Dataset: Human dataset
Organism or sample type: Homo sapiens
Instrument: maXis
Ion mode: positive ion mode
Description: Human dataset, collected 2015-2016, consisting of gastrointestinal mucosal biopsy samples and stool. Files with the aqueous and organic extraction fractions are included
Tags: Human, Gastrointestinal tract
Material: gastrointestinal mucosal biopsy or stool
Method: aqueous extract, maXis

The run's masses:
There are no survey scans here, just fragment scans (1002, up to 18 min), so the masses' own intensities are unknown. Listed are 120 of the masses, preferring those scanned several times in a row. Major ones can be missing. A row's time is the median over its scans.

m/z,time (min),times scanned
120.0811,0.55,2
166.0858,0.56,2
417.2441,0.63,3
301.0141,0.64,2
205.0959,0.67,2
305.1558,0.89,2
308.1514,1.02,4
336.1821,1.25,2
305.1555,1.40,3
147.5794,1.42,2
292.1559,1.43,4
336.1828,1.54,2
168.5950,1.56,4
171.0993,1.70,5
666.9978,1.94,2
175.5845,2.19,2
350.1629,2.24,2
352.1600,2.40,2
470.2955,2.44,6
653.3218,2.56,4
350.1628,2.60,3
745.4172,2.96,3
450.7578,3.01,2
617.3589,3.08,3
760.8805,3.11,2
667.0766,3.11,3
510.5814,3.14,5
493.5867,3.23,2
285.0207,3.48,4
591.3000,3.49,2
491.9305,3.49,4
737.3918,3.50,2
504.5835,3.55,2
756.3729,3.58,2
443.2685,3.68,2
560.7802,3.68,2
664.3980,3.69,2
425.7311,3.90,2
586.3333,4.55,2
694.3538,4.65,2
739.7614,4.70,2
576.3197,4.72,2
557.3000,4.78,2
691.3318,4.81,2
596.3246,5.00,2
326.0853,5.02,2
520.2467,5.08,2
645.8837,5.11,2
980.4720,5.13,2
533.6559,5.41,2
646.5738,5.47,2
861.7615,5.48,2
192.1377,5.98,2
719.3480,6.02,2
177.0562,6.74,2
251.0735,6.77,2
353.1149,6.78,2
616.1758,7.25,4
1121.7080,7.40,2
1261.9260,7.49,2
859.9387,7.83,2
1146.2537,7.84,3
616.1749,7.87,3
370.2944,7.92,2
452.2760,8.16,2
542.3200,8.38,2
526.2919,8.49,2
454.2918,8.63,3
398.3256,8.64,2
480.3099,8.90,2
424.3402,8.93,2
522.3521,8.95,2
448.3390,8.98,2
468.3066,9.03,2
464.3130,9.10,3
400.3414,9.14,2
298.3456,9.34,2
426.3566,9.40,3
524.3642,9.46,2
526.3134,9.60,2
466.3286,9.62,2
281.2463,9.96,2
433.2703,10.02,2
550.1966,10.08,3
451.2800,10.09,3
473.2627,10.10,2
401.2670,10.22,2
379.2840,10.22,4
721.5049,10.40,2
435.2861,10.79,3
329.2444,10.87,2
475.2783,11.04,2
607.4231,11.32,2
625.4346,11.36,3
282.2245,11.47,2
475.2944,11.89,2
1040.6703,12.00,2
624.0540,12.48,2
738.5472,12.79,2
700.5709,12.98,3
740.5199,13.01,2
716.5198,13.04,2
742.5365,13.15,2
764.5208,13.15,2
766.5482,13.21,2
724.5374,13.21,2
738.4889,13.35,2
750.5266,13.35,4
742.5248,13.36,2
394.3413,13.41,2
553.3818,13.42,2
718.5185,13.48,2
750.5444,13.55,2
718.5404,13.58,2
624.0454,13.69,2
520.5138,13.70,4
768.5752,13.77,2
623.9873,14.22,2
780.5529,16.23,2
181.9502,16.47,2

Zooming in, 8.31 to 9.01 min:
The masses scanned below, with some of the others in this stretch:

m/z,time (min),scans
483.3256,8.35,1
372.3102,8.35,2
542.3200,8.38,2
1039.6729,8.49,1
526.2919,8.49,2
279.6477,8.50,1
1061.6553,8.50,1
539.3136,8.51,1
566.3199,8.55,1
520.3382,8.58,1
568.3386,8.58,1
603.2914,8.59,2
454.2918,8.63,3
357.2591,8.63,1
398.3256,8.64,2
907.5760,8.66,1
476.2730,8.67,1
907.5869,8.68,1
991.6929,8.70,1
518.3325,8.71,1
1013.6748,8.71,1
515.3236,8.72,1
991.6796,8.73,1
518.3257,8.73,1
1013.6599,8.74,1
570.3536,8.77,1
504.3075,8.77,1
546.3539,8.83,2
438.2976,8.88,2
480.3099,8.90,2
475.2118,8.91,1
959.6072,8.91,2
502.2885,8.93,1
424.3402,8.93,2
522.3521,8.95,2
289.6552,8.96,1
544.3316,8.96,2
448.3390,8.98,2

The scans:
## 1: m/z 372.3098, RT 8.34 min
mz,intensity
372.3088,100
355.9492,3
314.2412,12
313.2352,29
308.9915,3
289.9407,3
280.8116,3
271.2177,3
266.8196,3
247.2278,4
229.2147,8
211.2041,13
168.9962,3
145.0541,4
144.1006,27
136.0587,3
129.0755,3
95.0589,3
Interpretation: Composition C21H42NO4+; not identified further. (p = 0.97). Likely class: Fatty Acyls.
Peaks:
  372.3088: C21H42NO4+ precursor
  313.2352: C18H33O4+ (C3H9N lost)
  247.2278: C14H31O3+
  229.2147: C14H29O2+
  211.2041: C14H27O+
  144.1006: C7H14NO2+
  136.0587: C4H10NO4+

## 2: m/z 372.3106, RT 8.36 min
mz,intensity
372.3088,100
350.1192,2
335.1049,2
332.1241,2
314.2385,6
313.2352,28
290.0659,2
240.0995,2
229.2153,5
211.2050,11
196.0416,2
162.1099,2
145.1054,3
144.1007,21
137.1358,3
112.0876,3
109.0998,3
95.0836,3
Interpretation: Composition C21H42NO4+; not identified further. (p = 0.98). Likely class: Fatty Acyls.
Peaks:
  372.3088: C21H42NO4+ precursor
  313.2352: C18H33O4+ (C3H9N lost)
  229.2153: C14H29O2+
  211.2050: C14H27O+
  144.1007: C7H14NO2+
  109.0998: C8H13+
  95.0836: C7H11+

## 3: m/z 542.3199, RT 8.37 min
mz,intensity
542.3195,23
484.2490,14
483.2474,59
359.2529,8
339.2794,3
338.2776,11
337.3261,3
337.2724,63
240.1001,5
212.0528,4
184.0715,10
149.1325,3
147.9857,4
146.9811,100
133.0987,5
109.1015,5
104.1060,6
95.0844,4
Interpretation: Likely formula C26H50NO7P ([M+Na]+, ion C26H50NNaO7P+). (p = 0.98). Likely class: Glycerophospholipids.
Peaks:
  542.3195: C26H50NNaO7P+ precursor
  483.2474: C23H41NaO7P+ (C3H9N lost)
  359.2529: C21H36NaO3+
  146.9811: C2H5NaO4P+
  109.1015: C8H13+
  104.1060: C5H14NO+

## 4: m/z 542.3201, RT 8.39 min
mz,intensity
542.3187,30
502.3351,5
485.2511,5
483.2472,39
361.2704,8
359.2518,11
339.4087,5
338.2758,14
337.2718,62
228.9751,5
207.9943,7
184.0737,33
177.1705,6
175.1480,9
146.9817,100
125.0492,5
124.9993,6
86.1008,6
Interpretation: A weak lead: LPC 18:2, C26H50NO7P, [M+Na]+. (p = 0.61).
Peaks:
  542.3187: C26H50NNaO7P+ precursor
  483.2472: C23H41NaO7P+ (C3H9N lost)
  175.1480: C13H19+
  146.9817: C2H5NaO4P+

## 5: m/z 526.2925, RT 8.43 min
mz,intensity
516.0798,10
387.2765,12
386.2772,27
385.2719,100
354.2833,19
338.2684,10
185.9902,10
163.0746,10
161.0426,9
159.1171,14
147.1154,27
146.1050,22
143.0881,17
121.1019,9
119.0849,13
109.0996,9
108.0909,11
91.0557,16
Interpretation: Best ion formula, uncertain: C27H45NO7P+. (p = 0.85).
Peaks:
  385.2719: C25H37O3+
  338.2684: C20H36NO3+
  163.0746: C10H11O2+
  159.1171: C12H15+
  147.1154: C11H15+
  121.1019: C9H13+
  119.0849: C9H11+
  109.0996: C8H13+
  91.0557: C7H7+

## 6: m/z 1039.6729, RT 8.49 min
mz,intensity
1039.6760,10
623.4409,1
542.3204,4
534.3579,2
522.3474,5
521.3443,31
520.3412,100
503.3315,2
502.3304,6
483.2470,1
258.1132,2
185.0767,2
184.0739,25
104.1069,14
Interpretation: Best ion formula, uncertain: C52H101N2O14P2+. Much of the strong signal is not assigned to this ion.

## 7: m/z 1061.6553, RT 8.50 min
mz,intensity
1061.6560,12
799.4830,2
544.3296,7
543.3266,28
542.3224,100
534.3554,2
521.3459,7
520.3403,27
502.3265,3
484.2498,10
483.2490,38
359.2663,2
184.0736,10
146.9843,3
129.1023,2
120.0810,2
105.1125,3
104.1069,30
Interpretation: Best ion formula, uncertain: C52H100N2NaO14P2+. Much of the strong signal is not assigned to this ion.

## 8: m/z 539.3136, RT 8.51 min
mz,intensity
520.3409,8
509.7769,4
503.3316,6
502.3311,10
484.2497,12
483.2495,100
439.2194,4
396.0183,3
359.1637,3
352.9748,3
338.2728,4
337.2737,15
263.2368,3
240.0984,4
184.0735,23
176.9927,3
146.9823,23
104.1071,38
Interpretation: Precursor loses C4H8 to 483.2495. Low-mass fragments fit 104.1071 C5H14NO+.

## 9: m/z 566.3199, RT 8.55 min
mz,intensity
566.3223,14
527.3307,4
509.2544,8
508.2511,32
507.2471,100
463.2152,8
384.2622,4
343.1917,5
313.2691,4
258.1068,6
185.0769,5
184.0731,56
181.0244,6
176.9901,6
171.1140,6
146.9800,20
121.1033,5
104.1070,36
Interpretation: Likely the lipid LPC 20:4 (C28H50NO7P, [M+Na]+). (p = 0.89).
Peaks:
  566.3223: C28H50NNaO7P+ precursor
  507.2471: C25H41NaO7P+ (C3H9N lost)
  146.9800: C2H5NaO4P+
  104.1070: C5H14NO+

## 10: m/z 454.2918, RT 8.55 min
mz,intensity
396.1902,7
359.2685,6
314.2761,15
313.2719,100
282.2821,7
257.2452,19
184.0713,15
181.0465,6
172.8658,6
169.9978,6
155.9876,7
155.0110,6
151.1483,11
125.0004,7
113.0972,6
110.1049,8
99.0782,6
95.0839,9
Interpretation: Composition C21H45NO7P+; not identified further. (p = 0.99). Likely class: Glycerophospholipids.
Peaks:
  359.2685: C20H40O3P+ (CH5NO4 lost)
  313.2719: C19H37O3+
  257.2452: C16H33O2+
  184.0713: C5H15NO4P+
  151.1483: C11H19+
  125.0004: C2H6O4P+
  113.0972: C7H13O+
  95.0839: C7H11+

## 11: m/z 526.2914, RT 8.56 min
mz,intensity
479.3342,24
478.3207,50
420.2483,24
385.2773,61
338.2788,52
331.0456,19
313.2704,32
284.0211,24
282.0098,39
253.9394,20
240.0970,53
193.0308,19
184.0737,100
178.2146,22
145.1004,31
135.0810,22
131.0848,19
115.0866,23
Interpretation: Best ion formula, uncertain: C27H45NO7P+. A better scan would help confirm this.

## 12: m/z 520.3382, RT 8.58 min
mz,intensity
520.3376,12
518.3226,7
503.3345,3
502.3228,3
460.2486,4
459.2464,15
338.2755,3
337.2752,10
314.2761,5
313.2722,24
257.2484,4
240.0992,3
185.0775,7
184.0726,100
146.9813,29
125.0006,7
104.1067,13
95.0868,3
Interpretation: Likely formula C26H50NO7P ([M+H]+, ion C26H51NO7P+). (p = 0.97).
Peaks:
  520.3376: C26H51NO7P+ precursor
  313.2722: C19H37O3+
  184.0726: C5H15NO4P+
  125.0006: C2H6O4P+
  104.1067: C5H14NO+

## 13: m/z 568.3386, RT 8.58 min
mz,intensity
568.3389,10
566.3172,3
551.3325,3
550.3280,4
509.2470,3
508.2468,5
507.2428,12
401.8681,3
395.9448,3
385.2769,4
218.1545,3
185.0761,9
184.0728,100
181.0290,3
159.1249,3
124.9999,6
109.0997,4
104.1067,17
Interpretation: Lipid: LPC 22:6 (C30H50NO7P, [M+H]+). Double-bond position and branching are not determined.
Peaks:
  568.3389: C30H51NO7P+ precursor
  184.0728: C5H15NO4P+
  124.9999: C2H6O4P+
  109.0997: C8H13+
  104.1067: C5H14NO+

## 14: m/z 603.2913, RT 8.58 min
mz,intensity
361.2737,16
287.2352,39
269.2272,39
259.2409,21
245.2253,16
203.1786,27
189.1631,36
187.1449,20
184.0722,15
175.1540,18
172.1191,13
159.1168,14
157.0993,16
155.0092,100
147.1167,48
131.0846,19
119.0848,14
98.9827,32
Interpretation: Likely the lipid LPI 20:4 (C29H49O12P, [M+H-H2O]+). A better scan would help confirm this. (p = 0.71).
Peaks:
  361.2737: C23H37O3+
  287.2352: C20H31O+
  269.2272: C20H29+
  259.2409: C19H31+
  245.2253: C18H29+
  203.1786: C15H23+
  189.1631: C14H21+
  159.1168: C12H15+
  157.0993: C12H13+
  155.0092: C3H8O5P+
  147.1167: C11H15+
  131.0846: C10H11+
  119.0848: C9H11+
  98.9827: H4O4P+

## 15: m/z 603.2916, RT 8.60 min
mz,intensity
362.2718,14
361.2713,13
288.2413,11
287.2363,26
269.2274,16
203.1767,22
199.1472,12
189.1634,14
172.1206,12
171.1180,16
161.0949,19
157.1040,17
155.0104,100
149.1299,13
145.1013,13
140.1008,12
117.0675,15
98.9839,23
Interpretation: Likely the lipid LPI 20:4 (C29H49O12P, [M+H-H2O]+). (p = 0.76).
Peaks:
  361.2713: C23H37O3+
  287.2363: C20H31O+
  269.2274: C20H29+
  203.1767: C15H23+
  199.1472: C15H19+
  189.1634: C14H21+
  171.1180: C13H15+
  161.0949: C11H13O+
  155.0104: C3H8O5P+
  145.1013: C11H13+
  98.9839: H4O4P+

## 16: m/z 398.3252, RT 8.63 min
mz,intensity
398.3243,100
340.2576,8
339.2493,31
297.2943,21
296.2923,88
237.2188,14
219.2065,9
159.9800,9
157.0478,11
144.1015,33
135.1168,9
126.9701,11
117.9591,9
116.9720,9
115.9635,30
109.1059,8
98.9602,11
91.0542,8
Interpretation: Best ion formula, uncertain: C23H44NO4+. (p = 0.54).
Peaks:
  398.3243: C23H44NO4+ precursor
  339.2493: C20H35O4+ (C3H9N lost)
  296.2923: C19H38NO+
  237.2188: C16H29O+
  157.0478: C7H9O4+
  144.1015: C7H14NO2+
  135.1168: C10H15+
  91.0542: C7H7+

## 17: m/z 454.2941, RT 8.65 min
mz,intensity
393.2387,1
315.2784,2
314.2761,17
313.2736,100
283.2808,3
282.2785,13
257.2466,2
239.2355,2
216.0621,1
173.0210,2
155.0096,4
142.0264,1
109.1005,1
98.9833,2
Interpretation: [M+H]+ of LPE 16:0, C21H44NO7P (rule-based lipid annotation).
Peaks:
  313.2736: C19H37O3+
  282.2785: C18H36NO+
  155.0096: C3H8O5P+

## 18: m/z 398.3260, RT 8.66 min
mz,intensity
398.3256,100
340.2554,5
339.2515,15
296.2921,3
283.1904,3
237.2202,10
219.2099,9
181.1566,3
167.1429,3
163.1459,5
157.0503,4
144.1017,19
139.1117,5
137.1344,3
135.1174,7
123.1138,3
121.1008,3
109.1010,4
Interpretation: Composition C23H44NO4+; not identified further. (p = 1.00). Likely class: Fatty Acyls.
Peaks:
  398.3256: C23H44NO4+ precursor
  339.2515: C20H35O4+ (C3H9N lost)
  296.2921: C19H38NO+
  283.1904: C16H27O4+
  237.2202: C16H29O+
  219.2099: C16H27+
  181.1566: C12H21O+
  167.1429: C11H19O+
  163.1459: C12H19+
  157.0503: C7H9O4+
  144.1017: C7H14NO2+
  139.1117: C9H15O+
  135.1174: C10H15+
  121.1008: C9H13+
  109.1010: C8H13+

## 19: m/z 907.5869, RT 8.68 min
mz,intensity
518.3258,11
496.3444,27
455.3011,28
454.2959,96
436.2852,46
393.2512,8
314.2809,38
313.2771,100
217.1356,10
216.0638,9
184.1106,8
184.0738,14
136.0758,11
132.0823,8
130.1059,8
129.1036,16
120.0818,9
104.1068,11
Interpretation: Best ion formula, uncertain: C42H89N2O14P2+. A better scan would help confirm this. (p = 0.76).
Peaks:
  518.3258: C26H48NO9+
  136.0758: C8H10NO+
  104.1068: C5H14NO+

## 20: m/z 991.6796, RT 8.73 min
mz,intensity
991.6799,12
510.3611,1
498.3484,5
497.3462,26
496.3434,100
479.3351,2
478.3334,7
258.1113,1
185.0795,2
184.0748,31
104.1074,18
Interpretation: Best ion formula, uncertain: C48H101N2O14P2+. A better scan would help confirm this. (p = 0.82).
Peaks:
  991.6799: C48H101N2O14P2+ precursor
  184.0748: C12H10NO+
  104.1074: C5H14NO+

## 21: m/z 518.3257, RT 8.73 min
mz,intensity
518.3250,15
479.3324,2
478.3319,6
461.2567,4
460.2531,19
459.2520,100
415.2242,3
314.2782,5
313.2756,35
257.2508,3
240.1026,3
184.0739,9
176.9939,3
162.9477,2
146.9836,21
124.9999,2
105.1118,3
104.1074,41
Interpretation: Tentative: LPC 16:0 (C24H50NO7P, [M+Na]+). Class: lysophosphatidylcholine.
Peaks:
  518.3250: C24H50NNaO7P+ precursor
  459.2520: C21H41NaO7P+ (C3H9N lost)
  146.9836: C4H4O4P+
  104.1074: C5H14NO+

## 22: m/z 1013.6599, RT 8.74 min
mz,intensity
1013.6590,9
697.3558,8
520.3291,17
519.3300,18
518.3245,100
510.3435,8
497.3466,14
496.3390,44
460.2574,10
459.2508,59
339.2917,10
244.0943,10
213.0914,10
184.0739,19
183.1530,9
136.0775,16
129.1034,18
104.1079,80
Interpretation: Elutes with scan 21, and the two masses fit one molecule, C24H50NO7P, as [M+Na]+ there and [2M+Na]+ here. The ion is then C48H100N2NaO14P2+.
Peaks:
  1013.6590: C48H100N2NaO14P2+ precursor
  104.1079: C5H14NO+

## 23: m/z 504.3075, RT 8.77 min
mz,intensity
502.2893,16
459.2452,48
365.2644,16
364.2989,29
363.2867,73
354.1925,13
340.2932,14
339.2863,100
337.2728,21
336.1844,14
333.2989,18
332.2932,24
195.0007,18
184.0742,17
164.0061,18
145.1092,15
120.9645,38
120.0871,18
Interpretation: Best ion formula, uncertain: C25H47NO7P+. (p = 0.59).
Peaks:
  459.2452: C23H40O7P+ (C2H7N lost)
  365.2644: C22H37O4+
  364.2989: C19H43NO3P+
  363.2867: C23H39O3+
  339.2863: C21H39O3+
  337.2728: C21H37O3+
  333.2989: C19H41O4+
  332.2932: C22H38NO+

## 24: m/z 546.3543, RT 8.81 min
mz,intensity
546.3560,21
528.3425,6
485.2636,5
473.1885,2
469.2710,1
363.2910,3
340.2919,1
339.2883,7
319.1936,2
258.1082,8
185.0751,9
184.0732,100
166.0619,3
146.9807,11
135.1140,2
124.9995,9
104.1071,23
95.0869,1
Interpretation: A weak lead: LPC 20:3, C28H52NO7P, [M+H]+. (p = 0.52).
Peaks:
  546.3560: C28H53NO7P+ precursor
  528.3425: C28H51NO6P+ (H2O lost)
  339.2883: C21H39O3+
  258.1082: C8H21NO6P+
  124.9995: C2H6O4P+
  104.1071: C5H14NO+

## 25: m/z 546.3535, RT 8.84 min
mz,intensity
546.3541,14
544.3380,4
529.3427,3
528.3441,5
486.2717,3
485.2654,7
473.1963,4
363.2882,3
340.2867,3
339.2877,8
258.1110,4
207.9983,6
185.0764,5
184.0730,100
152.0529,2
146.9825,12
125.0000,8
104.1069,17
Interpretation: A weak lead: LPC 20:3, C28H52NO7P, [M+H]+. (p = 0.50).
Peaks:
  546.3541: C28H53NO7P+ precursor
  528.3441: C28H51NO6P+ (H2O lost)
  339.2877: C21H39O3+
  207.9983: C5H7NO6P+
  184.0730: C5H15NO4P+
  146.9825: C4H4O4P+
  125.0000: C2H6O4P+
  104.1069: C5H14NO+

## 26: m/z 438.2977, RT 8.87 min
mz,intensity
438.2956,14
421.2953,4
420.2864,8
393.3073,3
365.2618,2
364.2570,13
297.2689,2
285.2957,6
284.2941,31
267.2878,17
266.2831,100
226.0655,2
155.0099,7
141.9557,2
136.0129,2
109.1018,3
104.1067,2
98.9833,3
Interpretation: Tentative: LPE O-16:1 (C21H44NO6P, [M+H]+). Double-bond position and branching are not determined. Belongs to ether lysophosphatidylethanolamine.
Peaks:
  438.2956: C21H45NO6P+ precursor
  420.2864: C21H43NO5P+ (H2O lost)
  364.2570: C18H39NO4P+ (C3H6O2 lost)
  284.2941: C18H38NO+
  266.2831: C18H36N+
  155.0099: C3H8O5P+
  98.9833: H4O4P+

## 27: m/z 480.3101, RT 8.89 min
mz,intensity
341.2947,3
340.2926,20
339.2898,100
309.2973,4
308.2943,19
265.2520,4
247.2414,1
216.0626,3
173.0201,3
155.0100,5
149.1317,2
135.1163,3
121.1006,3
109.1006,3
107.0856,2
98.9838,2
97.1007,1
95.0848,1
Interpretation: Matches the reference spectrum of LPE 18:1: C23H46NO7P, ion [M+H]+.
Peaks:
  339.2898: C21H39O3+
  308.2943: C20H38NO+
  265.2520: C18H33O+
  247.2414: C18H31+
  173.0201: C3H10O6P+
  155.0100: C3H8O5P+
  135.1163: C10H15+
  121.1006: C9H13+
  109.1006: C8H13+
  107.0856: C8H11+
  98.9838: H4O4P+
  97.1007: C7H13+
  95.0848: C7H11+

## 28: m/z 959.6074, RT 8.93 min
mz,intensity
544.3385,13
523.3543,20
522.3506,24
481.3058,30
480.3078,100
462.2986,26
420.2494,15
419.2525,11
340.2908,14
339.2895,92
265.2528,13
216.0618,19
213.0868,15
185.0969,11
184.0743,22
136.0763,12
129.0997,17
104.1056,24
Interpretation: Appears at about the same time as scan 27, and together they fit one molecule, C23H46NO7P, as [M+H]+ there and [2M+H]+ here. So this ion is probably C46H93N2O14P2+.
Peaks:
  544.3385: C28H51NO7P+
  265.2528: C18H33O+
  216.0618: C5H15NO6P+
  136.0763: C8H10NO+
  104.1056: C5H14NO+

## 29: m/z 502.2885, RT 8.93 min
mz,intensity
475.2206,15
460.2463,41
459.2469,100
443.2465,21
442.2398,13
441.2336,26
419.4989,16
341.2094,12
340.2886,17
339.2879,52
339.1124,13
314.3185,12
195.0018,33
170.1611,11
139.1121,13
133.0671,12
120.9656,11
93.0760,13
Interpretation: Comes out with scan 27, and together they fit one molecule, C23H46NO7P, as [M+H]+ there and [M+Na]+ here. Likely the lipid LPE 18:1 (C23H46NO7P, [M+Na]+). (p = 0.70).
Peaks:
  460.2463: C20H40NNaO7P+ (C3H6 lost)
  459.2469: C21H41NaO7P+ (C2H5N lost)
  441.2336: C21H39NaO6P+ (C2H7NO lost)
  195.0018: C3H9NaO6P+
  139.1121: C9H15O+

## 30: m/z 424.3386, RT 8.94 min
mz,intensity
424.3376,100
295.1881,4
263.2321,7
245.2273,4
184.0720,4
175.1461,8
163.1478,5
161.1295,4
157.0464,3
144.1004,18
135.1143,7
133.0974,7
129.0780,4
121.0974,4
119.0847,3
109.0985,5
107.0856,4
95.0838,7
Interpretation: Best ion formula, uncertain: C25H46NO4+. (p = 0.59).
Peaks:
  424.3376: C25H46NO4+ precursor
  295.1881: C17H27O4+
  245.2273: C18H29+
  175.1461: C13H19+
  163.1478: C12H19+
  144.1004: C7H14NO2+
  119.0847: C9H11+
  107.0856: C8H11+
  95.0838: C7H11+

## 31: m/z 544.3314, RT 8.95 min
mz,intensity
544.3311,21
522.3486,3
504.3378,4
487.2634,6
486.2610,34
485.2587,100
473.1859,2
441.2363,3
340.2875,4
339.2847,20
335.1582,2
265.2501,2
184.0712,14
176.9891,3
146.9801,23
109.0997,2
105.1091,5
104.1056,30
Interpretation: Likely the lipid LPC 18:1 (C26H52NO7P, [M+Na]+). A better scan would help confirm this. (p = 0.90).
Peaks:
  544.3311: C26H52NNaO7P+ precursor
  485.2587: C23H43NaO7P+ (C3H9N lost)
  146.9801: C2H5NaO4P+
  104.1056: C5H14NO+

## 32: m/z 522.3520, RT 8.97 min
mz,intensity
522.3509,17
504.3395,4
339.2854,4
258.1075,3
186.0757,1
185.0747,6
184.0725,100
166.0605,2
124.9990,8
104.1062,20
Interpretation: Appears at about the same time as scan 31, and together they fit one molecule, C26H52NO7P, as [M+Na]+ there and [M+H]+ here. Lipid: LPC 18:1 (C26H52NO7P, [M+H]+).
Peaks:
  522.3509: C26H53NO7P+ precursor
  339.2854: C21H39O3+
  184.0725: C5H15NO4P+
  124.9990: C2H6O4P+
  104.1062: C5H14NO+

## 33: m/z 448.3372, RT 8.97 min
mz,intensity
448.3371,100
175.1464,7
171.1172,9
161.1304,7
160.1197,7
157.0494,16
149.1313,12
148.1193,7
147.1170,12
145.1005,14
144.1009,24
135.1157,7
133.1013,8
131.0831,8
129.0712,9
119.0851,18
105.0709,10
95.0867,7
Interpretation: Composition C27H46NO4+; not identified further. A better scan would help confirm this. (p = 0.94).
Peaks:
  448.3371: C27H46NO4+ precursor
  175.1464: C13H19+
  171.1172: C13H15+
  161.1304: C12H17+
  157.0494: C7H9O4+
  149.1313: C11H17+
  147.1170: C11H15+
  145.1005: C11H13+
  144.1009: C7H14NO2+
  135.1157: C10H15+
  133.1013: C10H13+
  129.0712: C10H9+
  119.0851: C9H11+
  105.0709: C8H9+
  95.0867: C7H11+

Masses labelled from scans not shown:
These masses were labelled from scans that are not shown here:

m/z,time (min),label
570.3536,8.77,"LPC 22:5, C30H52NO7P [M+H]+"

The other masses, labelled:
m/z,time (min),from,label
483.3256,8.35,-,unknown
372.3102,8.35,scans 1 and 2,C21H42NO4+
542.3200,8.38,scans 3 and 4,"tentatively LPC 18:2, C26H50NO7P [M+Na]+"
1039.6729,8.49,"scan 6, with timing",probably [2M+H]+ of the molecule that gives 520.3382 (C26H50NO7P)
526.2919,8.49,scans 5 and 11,tentatively C27H45NO7P+
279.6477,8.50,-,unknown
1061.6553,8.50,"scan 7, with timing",probably [2M+Na]+ of the molecule that gives 520.3382 (C26H50NO7P)
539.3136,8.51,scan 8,unknown
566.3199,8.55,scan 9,"likely LPC 20:4, C28H50NO7P [M+Na]+"
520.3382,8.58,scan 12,probably C26H50NO7P [M+H]+
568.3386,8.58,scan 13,"LPC 22:6, C30H50NO7P [M+H]+"
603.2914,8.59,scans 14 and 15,"likely LPI 20:4, C29H49O12P [M+H-H2O]+"
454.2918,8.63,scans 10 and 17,"LPE 16:0, C21H44NO7P [M+H]+"
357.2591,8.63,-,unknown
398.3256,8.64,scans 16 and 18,tentatively C23H44NO4+
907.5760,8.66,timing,probably [2M+H]+ of the molecule that gives 454.2918 (LPE 16:0)
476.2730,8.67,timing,probably [M+Na]+ of the molecule that gives 454.2918 (LPE 16:0)
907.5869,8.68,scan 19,tentatively C42H89N2O14P2+
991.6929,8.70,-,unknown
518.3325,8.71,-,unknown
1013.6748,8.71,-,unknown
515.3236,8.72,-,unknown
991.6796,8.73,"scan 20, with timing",probably [2M+H]+ of the molecule that gives 518.3257 (tentatively LPC 16:0 or an isomer)
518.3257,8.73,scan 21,"tentatively LPC 16:0 or an isomer, C24H50NO7P [M+Na]+"
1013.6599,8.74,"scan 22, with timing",probably [2M+Na]+ of the molecule that gives 518.3257 (tentatively LPC 16:0 or an isomer)
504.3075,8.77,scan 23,tentatively C25H47NO7P+
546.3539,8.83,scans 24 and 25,"tentatively LPC 20:3, C28H52NO7P [M+H]+"
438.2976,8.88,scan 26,"tentatively LPE O-16:1 or an isomer, C21H44NO6P [M+H]+"
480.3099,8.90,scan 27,"putatively LPE 18:1, C23H46NO7P [M+H]+"
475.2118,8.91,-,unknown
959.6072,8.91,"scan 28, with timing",probably [2M+H]+ of the molecule that gives 480.3099 (putatively LPE 18:1)
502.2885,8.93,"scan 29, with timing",probably [M+Na]+ of the molecule that gives 480.3099 (putatively LPE 18:1)
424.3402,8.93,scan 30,tentatively C25H46NO4+
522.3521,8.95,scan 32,"LPC 18:1, C26H52NO7P [M+H]+"
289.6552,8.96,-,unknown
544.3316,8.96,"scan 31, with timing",probably [M+Na]+ of the molecule that gives 522.3521 (LPC 18:1)
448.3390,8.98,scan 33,probably C27H46NO4+

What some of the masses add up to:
- At 8.58 min, 3 masses probably come from one molecule, C26H50NO7P: 520.3382 [M+H]+, 1039.6729 [2M+H]+ and 1061.6553 [2M+Na]+.
- At 8.63 min, 3 masses probably come from one molecule, LPE 16:0 (C21H44NO7P): 454.2918 [M+H]+, 476.2730 [M+Na]+ and 907.5760 [2M+H]+.
- At 8.73 min, 3 masses probably come from one molecule, tentatively LPC 16:0 or an isomer (C24H50NO7P): 518.3257 [M+Na]+, 991.6796 [2M+H]+ and 1013.6599 [2M+Na]+.
- At 8.90 min, 3 masses probably come from one molecule, putatively LPE 18:1 (C23H46NO7P): 480.3099 [M+H]+, 502.2885 [M+Na]+ and 959.6072 [2M+H]+.
- At 8.95 min, 2 masses probably come from one molecule, LPC 18:1 (C26H52NO7P): 522.3521 [M+H]+ and 544.3316 [M+Na]+.